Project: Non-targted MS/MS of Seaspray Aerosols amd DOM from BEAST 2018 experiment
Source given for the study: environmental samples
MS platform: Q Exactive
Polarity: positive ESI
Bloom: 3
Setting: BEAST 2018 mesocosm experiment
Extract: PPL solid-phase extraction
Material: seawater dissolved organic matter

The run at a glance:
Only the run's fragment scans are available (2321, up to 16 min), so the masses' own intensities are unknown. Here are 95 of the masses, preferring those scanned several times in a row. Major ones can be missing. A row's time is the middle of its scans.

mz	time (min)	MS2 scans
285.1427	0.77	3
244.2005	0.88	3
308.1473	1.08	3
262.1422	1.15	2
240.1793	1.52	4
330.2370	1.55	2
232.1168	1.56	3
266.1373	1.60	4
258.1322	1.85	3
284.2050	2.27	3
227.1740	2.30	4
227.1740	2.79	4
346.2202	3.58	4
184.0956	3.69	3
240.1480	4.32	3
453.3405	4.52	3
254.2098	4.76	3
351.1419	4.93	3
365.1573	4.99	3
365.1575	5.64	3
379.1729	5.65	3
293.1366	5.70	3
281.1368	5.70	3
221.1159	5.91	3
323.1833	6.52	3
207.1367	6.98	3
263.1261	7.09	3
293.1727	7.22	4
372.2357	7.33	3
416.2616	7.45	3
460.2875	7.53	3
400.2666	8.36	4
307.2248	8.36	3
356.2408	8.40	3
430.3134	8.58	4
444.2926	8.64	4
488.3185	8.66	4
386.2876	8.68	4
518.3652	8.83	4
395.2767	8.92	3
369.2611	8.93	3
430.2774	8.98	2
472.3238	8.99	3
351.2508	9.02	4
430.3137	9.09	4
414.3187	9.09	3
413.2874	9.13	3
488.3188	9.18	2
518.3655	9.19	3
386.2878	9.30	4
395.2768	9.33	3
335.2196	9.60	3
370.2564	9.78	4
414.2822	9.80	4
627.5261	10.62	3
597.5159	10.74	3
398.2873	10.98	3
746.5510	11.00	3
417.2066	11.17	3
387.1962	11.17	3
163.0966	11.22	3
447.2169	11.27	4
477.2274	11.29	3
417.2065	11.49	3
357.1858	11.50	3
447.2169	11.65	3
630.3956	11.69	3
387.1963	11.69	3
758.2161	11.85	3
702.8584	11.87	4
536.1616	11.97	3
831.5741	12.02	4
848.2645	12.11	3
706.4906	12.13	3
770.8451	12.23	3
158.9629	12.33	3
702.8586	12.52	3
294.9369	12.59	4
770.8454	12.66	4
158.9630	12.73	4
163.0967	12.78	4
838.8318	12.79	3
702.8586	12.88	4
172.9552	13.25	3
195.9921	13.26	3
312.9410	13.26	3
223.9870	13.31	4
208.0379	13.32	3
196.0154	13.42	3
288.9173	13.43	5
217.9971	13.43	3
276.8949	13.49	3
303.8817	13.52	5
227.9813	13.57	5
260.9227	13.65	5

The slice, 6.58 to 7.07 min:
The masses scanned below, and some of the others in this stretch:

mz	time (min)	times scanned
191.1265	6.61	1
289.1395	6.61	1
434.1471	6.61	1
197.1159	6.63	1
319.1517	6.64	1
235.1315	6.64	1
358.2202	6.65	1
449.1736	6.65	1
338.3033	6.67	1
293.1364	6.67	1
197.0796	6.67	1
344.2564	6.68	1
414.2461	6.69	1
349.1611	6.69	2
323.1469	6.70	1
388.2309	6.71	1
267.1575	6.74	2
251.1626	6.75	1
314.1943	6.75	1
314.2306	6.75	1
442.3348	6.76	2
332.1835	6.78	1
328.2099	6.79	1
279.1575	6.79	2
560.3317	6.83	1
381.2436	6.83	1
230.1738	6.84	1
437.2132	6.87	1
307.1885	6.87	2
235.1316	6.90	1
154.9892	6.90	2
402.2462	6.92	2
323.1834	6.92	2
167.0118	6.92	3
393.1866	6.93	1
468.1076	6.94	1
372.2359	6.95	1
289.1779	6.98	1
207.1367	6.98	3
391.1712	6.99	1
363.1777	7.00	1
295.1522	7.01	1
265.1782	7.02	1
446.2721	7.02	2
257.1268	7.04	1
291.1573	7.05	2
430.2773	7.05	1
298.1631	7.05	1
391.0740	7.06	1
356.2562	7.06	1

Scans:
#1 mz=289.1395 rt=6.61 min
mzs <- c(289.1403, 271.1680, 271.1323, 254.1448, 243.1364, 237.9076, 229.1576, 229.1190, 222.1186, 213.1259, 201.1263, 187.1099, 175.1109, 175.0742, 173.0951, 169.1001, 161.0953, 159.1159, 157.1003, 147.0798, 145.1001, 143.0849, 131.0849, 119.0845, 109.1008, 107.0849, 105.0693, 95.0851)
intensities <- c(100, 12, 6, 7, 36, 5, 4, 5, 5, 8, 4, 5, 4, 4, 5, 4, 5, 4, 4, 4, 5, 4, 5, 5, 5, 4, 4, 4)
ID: C15H22NaO4+; most likely C15H22O4 as [M+Na]+. No structure assigned. This ion alone may not settle the call.
Assigned peaks:
m/z 95.0851 C7H11+ loss of C8H11NaO4
m/z 105.0693 C8H9+ loss of C7H13NaO4
m/z 107.0849 C8H11+ loss of C7H11NaO4
m/z 109.1008 C8H13+ loss of C7H9NaO4
m/z 119.0845 C9H11+ loss of C6H11NaO4
m/z 131.0849 C10H11+ loss of C5H11NaO4
m/z 143.0849 C11H11+
m/z 145.1001 C11H13+ loss of C4H9NaO4
m/z 147.0798 C10H11O+ loss of C5H11NaO3
m/z 157.1003 C12H13+
m/z 159.1159 C12H15+ loss of C3H7NaO4
m/z 161.0953 C11H13O+ loss of C4H9NaO3
m/z 169.1001 C13H13+
m/z 173.0951 C12H13O+
m/z 175.0742 C11H11O2+
m/z 175.1109 C12H15O+ loss of C3H7NaO3
m/z 187.1099 C13H15O+
m/z 201.1263 C14H17O+
m/z 213.1259 C15H17O+
m/z 229.1190 C13H18NaO2+ loss of C2H4O2
m/z 289.1403 precursor

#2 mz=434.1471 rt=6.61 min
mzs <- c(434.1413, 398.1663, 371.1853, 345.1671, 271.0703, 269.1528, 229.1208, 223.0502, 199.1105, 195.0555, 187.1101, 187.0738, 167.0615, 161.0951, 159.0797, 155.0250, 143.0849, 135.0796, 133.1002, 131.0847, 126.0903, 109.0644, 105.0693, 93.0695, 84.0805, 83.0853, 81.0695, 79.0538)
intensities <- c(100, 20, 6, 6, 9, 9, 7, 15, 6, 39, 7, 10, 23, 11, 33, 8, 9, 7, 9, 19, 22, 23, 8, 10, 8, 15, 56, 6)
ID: By mass alone: 143.0849 C11H11+, 135.0796 C9H11O+, 133.1002 C10H13+, 131.0847 C10H11+, 126.0903 C7H12NO+, 109.0644 C7H9O+, 105.0693 C8H9+, 93.0695 C7H9+, 84.0805 C5H10N+, 83.0853 C6H11+, 81.0695 C6H9+, 79.0538 C6H7+.

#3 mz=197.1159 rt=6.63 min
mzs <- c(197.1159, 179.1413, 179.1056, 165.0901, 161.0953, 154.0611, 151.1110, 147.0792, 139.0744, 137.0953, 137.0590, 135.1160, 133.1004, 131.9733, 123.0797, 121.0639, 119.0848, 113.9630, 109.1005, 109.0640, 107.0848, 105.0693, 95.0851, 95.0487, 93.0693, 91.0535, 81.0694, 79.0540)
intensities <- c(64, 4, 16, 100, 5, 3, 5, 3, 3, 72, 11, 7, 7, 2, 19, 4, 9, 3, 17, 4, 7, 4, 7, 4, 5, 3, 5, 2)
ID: The ion is C11H17O3+.
Assigned peaks:
m/z 81.0694 C6H9+ loss of C5H8O3
m/z 93.0693 C7H9+ loss of C4H8O3
m/z 95.0487 C6H7O+ loss of C5H10O2
m/z 95.0851 C7H11+ loss of C4H6O3
m/z 107.0848 C8H11+ loss of C3H6O3
m/z 109.0640 C7H9O+ loss of C4H8O2
m/z 109.1005 C8H13+ loss of C3H4O3
m/z 119.0848 C9H11+ loss of C2H6O3
m/z 123.0797 C8H11O+ loss of C3H6O2
m/z 133.1004 C10H13+ loss of CH2O2 + H2O
m/z 135.1160 C10H15+ loss of CH2O3
m/z 137.0590 C8H9O2+ loss of C3H8O
m/z 137.0953 C9H13O+ loss of C2H4O2
m/z 151.1110 C10H15O+ loss of CH2O2
m/z 161.0953 C11H13O+ loss of 2 H2O
m/z 165.0901 C10H13O2+ loss of CH4O
m/z 179.1056 C11H15O2+ loss of H2O
m/z 197.1159 precursor

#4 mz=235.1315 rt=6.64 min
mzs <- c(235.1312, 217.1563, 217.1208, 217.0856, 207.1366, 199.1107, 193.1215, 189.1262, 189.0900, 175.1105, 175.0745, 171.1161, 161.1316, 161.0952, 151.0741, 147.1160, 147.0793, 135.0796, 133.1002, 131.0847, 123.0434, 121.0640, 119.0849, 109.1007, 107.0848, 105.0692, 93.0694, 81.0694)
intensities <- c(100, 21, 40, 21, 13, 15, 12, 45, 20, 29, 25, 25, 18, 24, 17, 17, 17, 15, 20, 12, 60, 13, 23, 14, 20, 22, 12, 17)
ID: The ion is C14H19O3+.
Assigned peaks:
m/z 81.0694 C6H9+ loss of C8H10O3
m/z 93.0694 C7H9+ loss of C7H10O3
m/z 105.0692 C8H9+ loss of C6H10O3
m/z 107.0848 C8H11+ loss of C6H8O3
m/z 109.1007 C8H13+ loss of C6H6O3
m/z 119.0849 C9H11+ loss of C5H8O3
m/z 121.0640 C8H9O+ loss of C6H10O2
m/z 123.0434 C7H7O2+ loss of C7H12O
m/z 131.0847 C10H11+ loss of C4H8O3
m/z 133.1002 C10H13+ loss of C4H6O3
m/z 135.0796 C9H11O+ loss of C5H8O2
m/z 147.0793 C10H11O+ loss of C4H8O2
m/z 147.1160 C11H15+ loss of C3H4O3
m/z 151.0741 C9H11O2+ loss of C5H8O
m/z 161.0952 C11H13O+ loss of C3H6O2
m/z 161.1316 C12H17+ loss of C2H2O3
m/z 171.1161 C13H15+ loss of CH2O2 + H2O
m/z 175.0745 C11H11O2+ loss of C3H8O
m/z 175.1105 C12H15O+ loss of C2H4O2
m/z 189.0900 C12H13O2+ loss of C2H6O
m/z 189.1262 C13H17O+ loss of CH2O2
m/z 193.1215 C12H17O2+ loss of C2H2O
m/z 199.1107 C14H15O+ loss of 2 H2O
m/z 207.1366 C13H19O2+ loss of CO
m/z 217.1208 C14H17O2+ loss of H2O
m/z 235.1312 precursor

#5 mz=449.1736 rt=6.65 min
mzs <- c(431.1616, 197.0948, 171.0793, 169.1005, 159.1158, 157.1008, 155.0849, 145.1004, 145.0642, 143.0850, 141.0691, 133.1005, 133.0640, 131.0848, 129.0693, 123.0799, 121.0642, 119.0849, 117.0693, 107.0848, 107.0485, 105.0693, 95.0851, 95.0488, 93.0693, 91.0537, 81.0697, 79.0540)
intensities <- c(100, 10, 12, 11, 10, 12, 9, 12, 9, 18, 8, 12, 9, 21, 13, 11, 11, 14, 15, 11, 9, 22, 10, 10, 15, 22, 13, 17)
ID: By mass alone: 169.1005 C13H13+, 159.1158 C12H15+, 155.0849 C12H11+, 145.1004 C11H13+, 143.0850 C11H11+, 141.0691 C11H9+, 133.1005 C10H13+, 131.0848 C10H11+, 129.0693 C10H9+, 123.0799 C8H11O+, 121.0642 C8H9O+, 119.0849 C9H11+, 117.0693 C9H9+, 107.0848 C8H11+, 107.0485 C7H7O+, 105.0693 C8H9+, 95.0851 C7H11+, 95.0488 C6H7O+, 93.0693 C7H9+, 91.0537 C7H7+, 81.0697 C6H9+, 79.0540 C6H7+. Commonly read as 91.0537 (benzyl or tropylium), though other structures fit.

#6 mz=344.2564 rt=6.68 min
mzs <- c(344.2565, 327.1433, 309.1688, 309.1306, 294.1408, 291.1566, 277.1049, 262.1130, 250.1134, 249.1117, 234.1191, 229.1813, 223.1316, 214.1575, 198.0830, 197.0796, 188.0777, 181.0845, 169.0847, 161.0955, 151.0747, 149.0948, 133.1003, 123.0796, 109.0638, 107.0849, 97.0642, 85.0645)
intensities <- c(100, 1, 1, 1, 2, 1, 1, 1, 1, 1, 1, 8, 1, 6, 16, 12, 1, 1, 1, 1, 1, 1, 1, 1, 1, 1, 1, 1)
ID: By mass alone: 151.0747 C9H11O2+, 85.0645 C5H9O+.

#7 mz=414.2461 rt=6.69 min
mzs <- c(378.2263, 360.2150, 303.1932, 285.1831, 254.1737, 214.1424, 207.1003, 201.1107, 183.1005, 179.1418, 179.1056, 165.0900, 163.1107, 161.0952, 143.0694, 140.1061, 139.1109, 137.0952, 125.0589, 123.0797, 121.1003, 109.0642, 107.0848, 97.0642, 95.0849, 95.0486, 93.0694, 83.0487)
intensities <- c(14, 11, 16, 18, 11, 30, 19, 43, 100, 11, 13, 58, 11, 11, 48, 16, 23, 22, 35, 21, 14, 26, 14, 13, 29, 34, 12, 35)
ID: C21H36NO7+; most likely C21H35NO7 as [M+H]+. No structure assigned.
Assigned peaks:
m/z 83.0487 C5H7O+
m/z 93.0694 C7H9+
m/z 95.0486 C6H7O+
m/z 95.0849 C7H11+
m/z 97.0642 C6H9O+
m/z 107.0848 C8H11+
m/z 109.0642 C7H9O+
m/z 121.1003 C9H13+
m/z 123.0797 C8H11O+
m/z 125.0589 C7H9O2+
m/z 137.0952 C9H13O+
m/z 139.1109 C9H15O+
m/z 140.1061 C8H14NO+
m/z 143.0694 C7H11O3+
m/z 161.0952 C11H13O+
m/z 163.1107 C11H15O+
m/z 165.0900 C10H13O2+
m/z 179.1056 C11H15O2+
m/z 179.1418 C12H19O+
m/z 183.1005 C10H15O3+
m/z 201.1107 C10H17O4+
m/z 207.1003 C12H15O3+
m/z 214.1424 C11H20NO3+
m/z 254.1737 C14H24NO3+ loss of C7H12O4
m/z 285.1831 C19H25O2+
m/z 303.1932 C19H27O3+
m/z 360.2150 C21H30NO4+ loss of 3 H2O

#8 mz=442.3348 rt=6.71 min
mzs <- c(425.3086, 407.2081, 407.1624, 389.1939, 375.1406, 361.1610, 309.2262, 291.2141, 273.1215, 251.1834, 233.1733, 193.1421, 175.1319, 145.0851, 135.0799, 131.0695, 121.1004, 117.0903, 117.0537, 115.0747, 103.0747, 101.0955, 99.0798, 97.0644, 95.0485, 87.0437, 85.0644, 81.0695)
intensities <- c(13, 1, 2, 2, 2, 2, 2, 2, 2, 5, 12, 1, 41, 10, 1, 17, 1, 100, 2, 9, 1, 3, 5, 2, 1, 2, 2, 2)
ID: [M+NH4]+ of C21H44O8, probably PPG (7), CC(O)COC(C)COC(C)COC(C)COC(C)COC(C)COC(C)CO. Likely class: Organooxygen compounds.
Assigned peaks:
m/z 99.0798 C6H11O+
m/z 115.0747 C6H11O2+
m/z 117.0903 C6H13O2+
m/z 131.0695 C6H11O3+
m/z 145.0851 C7H13O3+
m/z 175.1319 C9H19O3+
m/z 233.1733 C12H25O4+
m/z 251.1834 C12H27O5+ loss of C9H21NO3
m/z 425.3086 C21H45O8+ loss of NH3
Candidates for C21H44O8 [M+NH4]+, with the chance of each:
0.74 PPG (7), CC(O)COC(C)COC(C)COC(C)COC(C)COC(C)COC(C)CO
0.04 CC(O)COCC(C)OCC(C)OCC(C)OCC(C)OCC(C)OCC(C)O
0.22 none of these

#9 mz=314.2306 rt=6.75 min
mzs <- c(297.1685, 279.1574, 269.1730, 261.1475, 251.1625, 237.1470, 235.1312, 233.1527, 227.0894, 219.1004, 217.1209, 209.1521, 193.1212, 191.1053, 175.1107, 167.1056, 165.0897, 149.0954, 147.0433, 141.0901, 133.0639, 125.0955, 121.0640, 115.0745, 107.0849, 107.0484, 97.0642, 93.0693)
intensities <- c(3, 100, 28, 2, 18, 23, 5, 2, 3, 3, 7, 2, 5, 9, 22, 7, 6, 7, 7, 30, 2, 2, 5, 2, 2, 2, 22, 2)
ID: Mass differences fit C2H7N to 269.1730. By mass alone: 167.1056 C10H15O2+, 141.0901 C8H13O2+, 97.0642 C6H9O+.

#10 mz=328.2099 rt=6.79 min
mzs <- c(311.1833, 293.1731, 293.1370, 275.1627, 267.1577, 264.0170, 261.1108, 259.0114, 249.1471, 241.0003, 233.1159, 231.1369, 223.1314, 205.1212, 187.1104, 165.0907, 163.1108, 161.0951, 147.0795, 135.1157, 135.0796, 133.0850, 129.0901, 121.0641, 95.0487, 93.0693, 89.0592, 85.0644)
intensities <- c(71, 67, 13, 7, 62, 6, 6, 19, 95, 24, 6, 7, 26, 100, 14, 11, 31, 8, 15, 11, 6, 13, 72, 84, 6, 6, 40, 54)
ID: C17H30NO5+; most likely C17H26O5 as [M+NH4]+. No structure assigned.
Assigned peaks:
m/z 85.0644 C5H9O+
m/z 93.0693 C7H9+
m/z 95.0487 C6H7O+
m/z 121.0641 C8H9O+
m/z 129.0901 C7H13O2+ loss of C10H17NO3
m/z 135.0796 C9H11O+ loss of C8H19NO4
m/z 135.1157 C10H15+ loss of C7H15NO5
m/z 147.0795 C10H11O+
m/z 161.0951 C11H13O+
m/z 163.1108 C11H15O+ loss of C6H15NO4
m/z 165.0907 C10H13O2+ loss of C7H17NO3
m/z 223.1314 C13H19O3+ loss of C4H11NO2
m/z 231.1369 C15H19O2+
m/z 233.1159 C14H17O3+
m/z 249.1471 C15H21O3+
m/z 267.1577 C15H23O4+ loss of C2H7NO
m/z 275.1627 C17H23O3+ loss of 2 H2O + NH3
m/z 293.1731 C17H25O4+ loss of H2O + NH3
m/z 311.1833 C17H27O5+ loss of NH3

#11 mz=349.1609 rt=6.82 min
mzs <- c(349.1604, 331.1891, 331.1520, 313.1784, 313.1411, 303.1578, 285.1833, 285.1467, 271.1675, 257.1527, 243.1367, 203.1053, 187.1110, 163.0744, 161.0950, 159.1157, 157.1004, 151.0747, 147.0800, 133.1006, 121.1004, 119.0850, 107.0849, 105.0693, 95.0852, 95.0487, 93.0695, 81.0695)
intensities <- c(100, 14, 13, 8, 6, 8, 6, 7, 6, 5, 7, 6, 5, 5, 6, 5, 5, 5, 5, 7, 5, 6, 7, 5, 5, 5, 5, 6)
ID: C19H25O6+; most likely C19H24O6 as [M+H]+. No structure assigned.
Assigned peaks:
m/z 81.0695 C6H9+
m/z 93.0695 C7H9+
m/z 95.0487 C6H7O+
m/z 95.0852 C7H11+
m/z 105.0693 C8H9+
m/z 107.0849 C8H11+
m/z 119.0850 C9H11+
m/z 121.1004 C9H13+
m/z 133.1006 C10H13+
m/z 147.0800 C10H11O+
m/z 151.0747 C9H11O2+ loss of C10H14O4
m/z 157.1004 C12H13+ loss of C7H12O6
m/z 159.1157 C12H15+ loss of C7H10O6
m/z 161.0950 C11H13O+ loss of C8H12O5
m/z 163.0744 C10H11O2+ loss of C9H14O4
m/z 187.1110 C13H15O+ loss of C6H10O5
m/z 203.1053 C13H15O2+ loss of C6H10O4
m/z 243.1367 C16H19O2+ loss of C3H6O4
m/z 257.1527 C17H21O2+ loss of C2H4O4
m/z 271.1675 C18H23O2+ loss of CH2O4
m/z 285.1467 C18H21O3+ loss of CH2O2 + H2O
m/z 303.1578 C18H23O4+ loss of CH2O2
m/z 313.1411 C19H21O4+ loss of 2 H2O
m/z 331.1520 C19H23O5+ loss of H2O
m/z 349.1604 precursor

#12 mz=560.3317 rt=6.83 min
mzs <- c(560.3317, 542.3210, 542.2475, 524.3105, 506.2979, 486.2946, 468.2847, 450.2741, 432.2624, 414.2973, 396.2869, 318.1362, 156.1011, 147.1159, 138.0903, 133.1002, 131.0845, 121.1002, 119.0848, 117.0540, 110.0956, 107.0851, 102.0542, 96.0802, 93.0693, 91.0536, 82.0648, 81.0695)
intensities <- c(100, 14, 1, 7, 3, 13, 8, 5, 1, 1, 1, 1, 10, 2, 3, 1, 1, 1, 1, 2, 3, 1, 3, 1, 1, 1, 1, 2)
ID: Mass differences fit H2O to 542.3210, 2 H2O to 524.3105. Candidate ion formulas, none certain: C28H51NO8P+, score 0.85; C33H47NNaO5+, score 0.14. Top candidate: [M+H]+ of C28H50NO8P. Assuming C28H51NO8P+: peaks explained: 542.3210 C28H49NO7P+, 524.3105 C28H47NO6P+, 486.2946 C25H45NO6P+, 468.2847 C25H43NO5P+, 450.2741 C25H41NO4P+, 432.2624 C25H39NO3P+, 414.2973 C26H40NO3+, 396.2869 C26H38NO2+, 156.1011 C8H14NO2+, 147.1159 C11H15+, 138.0903 C8H12NO+, 133.1002 C10H13+, 131.0845 C10H11+, 121.1002 C9H13+, 119.0848 C9H11+, 117.0540 C5H9O3+, 110.0956 C7H12N+, 107.0851 C8H11+, 102.0542 C4H8NO2+, 96.0802 C6H10N+, 93.0693 C7H9+, 91.0536 C7H7+, 82.0648 C5H8N+, 81.0695 C6H9+.

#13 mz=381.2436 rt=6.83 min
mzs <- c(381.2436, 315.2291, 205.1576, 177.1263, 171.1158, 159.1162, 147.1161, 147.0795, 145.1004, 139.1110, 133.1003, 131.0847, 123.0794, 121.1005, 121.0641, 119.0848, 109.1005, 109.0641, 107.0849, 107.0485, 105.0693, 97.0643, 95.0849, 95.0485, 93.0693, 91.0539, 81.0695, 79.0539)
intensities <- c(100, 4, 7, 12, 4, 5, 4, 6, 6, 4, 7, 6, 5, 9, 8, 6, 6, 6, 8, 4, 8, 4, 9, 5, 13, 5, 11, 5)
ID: By mass alone: 171.1158 C13H15+, 159.1162 C12H15+, 147.1161 C11H15+, 145.1004 C11H13+, 139.1110 C9H15O+, 133.1003 C10H13+, 131.0847 C10H11+, 123.0794 C8H11O+, 121.1005 C9H13+, 121.0641 C8H9O+, 119.0848 C9H11+, 109.1005 C8H13+, 109.0641 C7H9O+, 107.0849 C8H11+, 107.0485 C7H7O+, 105.0693 C8H9+, 97.0643 C6H9O+, 95.0849 C7H11+, 95.0485 C6H7O+, 93.0693 C7H9+, 91.0539 C7H7+, 81.0695 C6H9+, 79.0539 C6H7+. Commonly read as 91.0539 (benzyl or tropylium), though other structures fit. Candidate ion formulas, none certain: C22H37O3S+, score 0.29.

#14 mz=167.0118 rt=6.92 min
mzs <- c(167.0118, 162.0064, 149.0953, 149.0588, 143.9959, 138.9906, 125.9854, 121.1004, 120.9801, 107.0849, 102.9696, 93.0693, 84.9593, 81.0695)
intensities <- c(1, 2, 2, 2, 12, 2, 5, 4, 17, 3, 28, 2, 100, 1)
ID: Reads as inorganic or metal-containing ion.

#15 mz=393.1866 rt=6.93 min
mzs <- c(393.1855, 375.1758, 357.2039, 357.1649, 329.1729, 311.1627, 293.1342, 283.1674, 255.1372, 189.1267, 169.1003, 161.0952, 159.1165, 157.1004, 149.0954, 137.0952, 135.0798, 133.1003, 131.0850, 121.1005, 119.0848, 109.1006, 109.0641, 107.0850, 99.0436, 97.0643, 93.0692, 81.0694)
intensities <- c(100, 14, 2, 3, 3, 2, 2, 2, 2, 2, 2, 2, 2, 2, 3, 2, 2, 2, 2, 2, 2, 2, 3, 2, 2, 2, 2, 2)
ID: Mass differences fit H2O to 375.1758, 2 H2O to 357.1649. By mass alone: 169.1003 C13H13+, 157.1004 C12H13+, 149.0954 C10H13O+, 137.0952 C9H13O+, 135.0798 C9H11O+, 133.1003 C10H13+, 131.0850 C10H11+, 121.1005 C9H13+, 119.0848 C9H11+, 109.1006 C8H13+, 109.0641 C7H9O+, 107.0850 C8H11+, 99.0436 C5H7O2+, 97.0643 C6H9O+, 93.0692 C7H9+, 81.0694 C6H9+.

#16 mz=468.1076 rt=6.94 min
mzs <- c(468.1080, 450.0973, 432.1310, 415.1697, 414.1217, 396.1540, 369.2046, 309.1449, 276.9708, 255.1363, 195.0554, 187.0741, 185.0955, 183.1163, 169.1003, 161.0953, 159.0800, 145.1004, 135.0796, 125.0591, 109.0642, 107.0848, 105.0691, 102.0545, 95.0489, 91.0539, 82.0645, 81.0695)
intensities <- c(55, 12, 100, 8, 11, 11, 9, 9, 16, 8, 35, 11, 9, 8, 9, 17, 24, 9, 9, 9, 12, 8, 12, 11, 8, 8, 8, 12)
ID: Mass differences fit H2O to 450.0973, HCl to 432.1310. By mass alone: 169.1003 C13H13+, 145.1004 C11H13+, 135.0796 C9H11O+, 125.0591 C7H9O2+, 109.0642 C7H9O+, 107.0848 C8H11+, 105.0691 C8H9+, 102.0545 C4H8NO2+, 95.0489 C6H7O+, 91.0539 C7H7+, 82.0645 C5H8N+, 81.0695 C6H9+. Candidate ion formulas, none certain: C27H19ClN3O3+, score 0.34.

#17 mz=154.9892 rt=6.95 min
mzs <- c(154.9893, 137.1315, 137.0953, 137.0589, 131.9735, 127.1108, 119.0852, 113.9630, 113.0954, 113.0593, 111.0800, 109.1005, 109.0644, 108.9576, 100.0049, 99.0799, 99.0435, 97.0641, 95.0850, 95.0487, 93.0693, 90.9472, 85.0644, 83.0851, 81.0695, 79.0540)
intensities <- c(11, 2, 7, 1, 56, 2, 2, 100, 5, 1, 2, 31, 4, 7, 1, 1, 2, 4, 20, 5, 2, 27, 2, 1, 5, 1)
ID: Probably not a sample metabolite as such: iron adduct ion, FeC4H7N2O+.

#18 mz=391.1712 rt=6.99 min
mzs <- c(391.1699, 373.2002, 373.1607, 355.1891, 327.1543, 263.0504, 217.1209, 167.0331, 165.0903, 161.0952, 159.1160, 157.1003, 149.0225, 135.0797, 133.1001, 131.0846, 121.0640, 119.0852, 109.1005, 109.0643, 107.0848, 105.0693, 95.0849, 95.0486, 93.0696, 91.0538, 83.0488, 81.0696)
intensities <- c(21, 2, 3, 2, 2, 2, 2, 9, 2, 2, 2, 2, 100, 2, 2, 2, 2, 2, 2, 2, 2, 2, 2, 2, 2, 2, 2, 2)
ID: C21H27O7+; most likely C21H26O7 as [M+H]+. No structure assigned.
Assigned peaks:
m/z 149.0225 C8H5O3+
m/z 167.0331 C8H7O4+
m/z 391.1699 precursor

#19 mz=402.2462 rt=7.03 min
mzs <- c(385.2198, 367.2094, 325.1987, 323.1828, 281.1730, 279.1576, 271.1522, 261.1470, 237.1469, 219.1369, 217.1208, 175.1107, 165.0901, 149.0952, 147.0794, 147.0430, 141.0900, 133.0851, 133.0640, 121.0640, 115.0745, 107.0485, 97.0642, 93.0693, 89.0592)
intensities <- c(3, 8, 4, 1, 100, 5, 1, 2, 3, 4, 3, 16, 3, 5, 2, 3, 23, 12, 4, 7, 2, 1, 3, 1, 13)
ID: C20H36NO7+; most likely C20H32O7 as [M+NH4]+. No structure assigned.
Assigned peaks:
m/z 89.0592 C4H9O2+
m/z 121.0640 C8H9O+
m/z 133.0640 C9H9O+
m/z 133.0851 C6H13O3+
m/z 141.0900 C8H13O2+
m/z 149.0952 C10H13O+
m/z 175.1107 C12H15O+
m/z 219.1369 C14H19O2+
m/z 281.1730 C16H25O4+ loss of C4H11NO3
m/z 325.1987 C18H29O5+ loss of C2H7NO2
m/z 367.2094 C20H31O6+ loss of H2O + NH3

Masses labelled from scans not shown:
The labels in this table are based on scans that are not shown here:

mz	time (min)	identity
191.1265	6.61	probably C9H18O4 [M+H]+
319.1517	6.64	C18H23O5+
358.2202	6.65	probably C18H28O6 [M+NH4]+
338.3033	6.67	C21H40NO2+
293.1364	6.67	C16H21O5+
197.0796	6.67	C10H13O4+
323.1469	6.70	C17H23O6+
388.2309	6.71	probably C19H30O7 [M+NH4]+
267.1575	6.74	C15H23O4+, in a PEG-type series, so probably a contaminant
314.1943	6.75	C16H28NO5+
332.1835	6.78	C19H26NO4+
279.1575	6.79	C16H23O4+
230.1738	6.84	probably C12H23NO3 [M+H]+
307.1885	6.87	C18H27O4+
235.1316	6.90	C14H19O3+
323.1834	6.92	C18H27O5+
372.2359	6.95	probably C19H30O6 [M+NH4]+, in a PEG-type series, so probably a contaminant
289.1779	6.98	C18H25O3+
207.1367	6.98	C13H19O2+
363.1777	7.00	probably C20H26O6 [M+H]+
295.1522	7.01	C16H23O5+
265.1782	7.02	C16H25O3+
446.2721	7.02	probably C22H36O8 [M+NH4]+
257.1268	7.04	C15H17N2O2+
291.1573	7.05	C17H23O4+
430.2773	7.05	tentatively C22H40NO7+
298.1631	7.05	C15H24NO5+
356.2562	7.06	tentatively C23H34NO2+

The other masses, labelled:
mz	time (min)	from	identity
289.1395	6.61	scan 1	probably C15H22O4 [M+Na]+
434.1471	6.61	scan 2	not assigned
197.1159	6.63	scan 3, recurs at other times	C11H17O3+ (perhaps background, or a peak's tail)
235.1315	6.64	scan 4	C14H19O3+
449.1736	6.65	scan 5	not assigned
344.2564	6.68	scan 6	not assigned
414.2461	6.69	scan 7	probably C21H35NO7 [M+H]+
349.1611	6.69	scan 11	probably C19H24O6 [M+H]+
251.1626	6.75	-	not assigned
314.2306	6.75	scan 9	not assigned
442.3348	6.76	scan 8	likely PPG (7), C21H44O8 [M+NH4]+, usually a lab contaminant
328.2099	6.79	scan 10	probably C17H26O5 [M+NH4]+, in a PEG-type series, so probably a contaminant
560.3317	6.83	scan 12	not assigned
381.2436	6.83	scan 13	not assigned
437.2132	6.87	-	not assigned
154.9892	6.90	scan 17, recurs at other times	probably an iron adduct ion (perhaps background, or a peak's tail)
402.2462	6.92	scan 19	probably C20H32O7 [M+NH4]+
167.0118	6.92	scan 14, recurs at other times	probably an inorganic or metal-containing ion (perhaps background, or a peak's tail)
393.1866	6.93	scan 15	not assigned
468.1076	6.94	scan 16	not assigned
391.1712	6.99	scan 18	probably C21H26O7 [M+H]+
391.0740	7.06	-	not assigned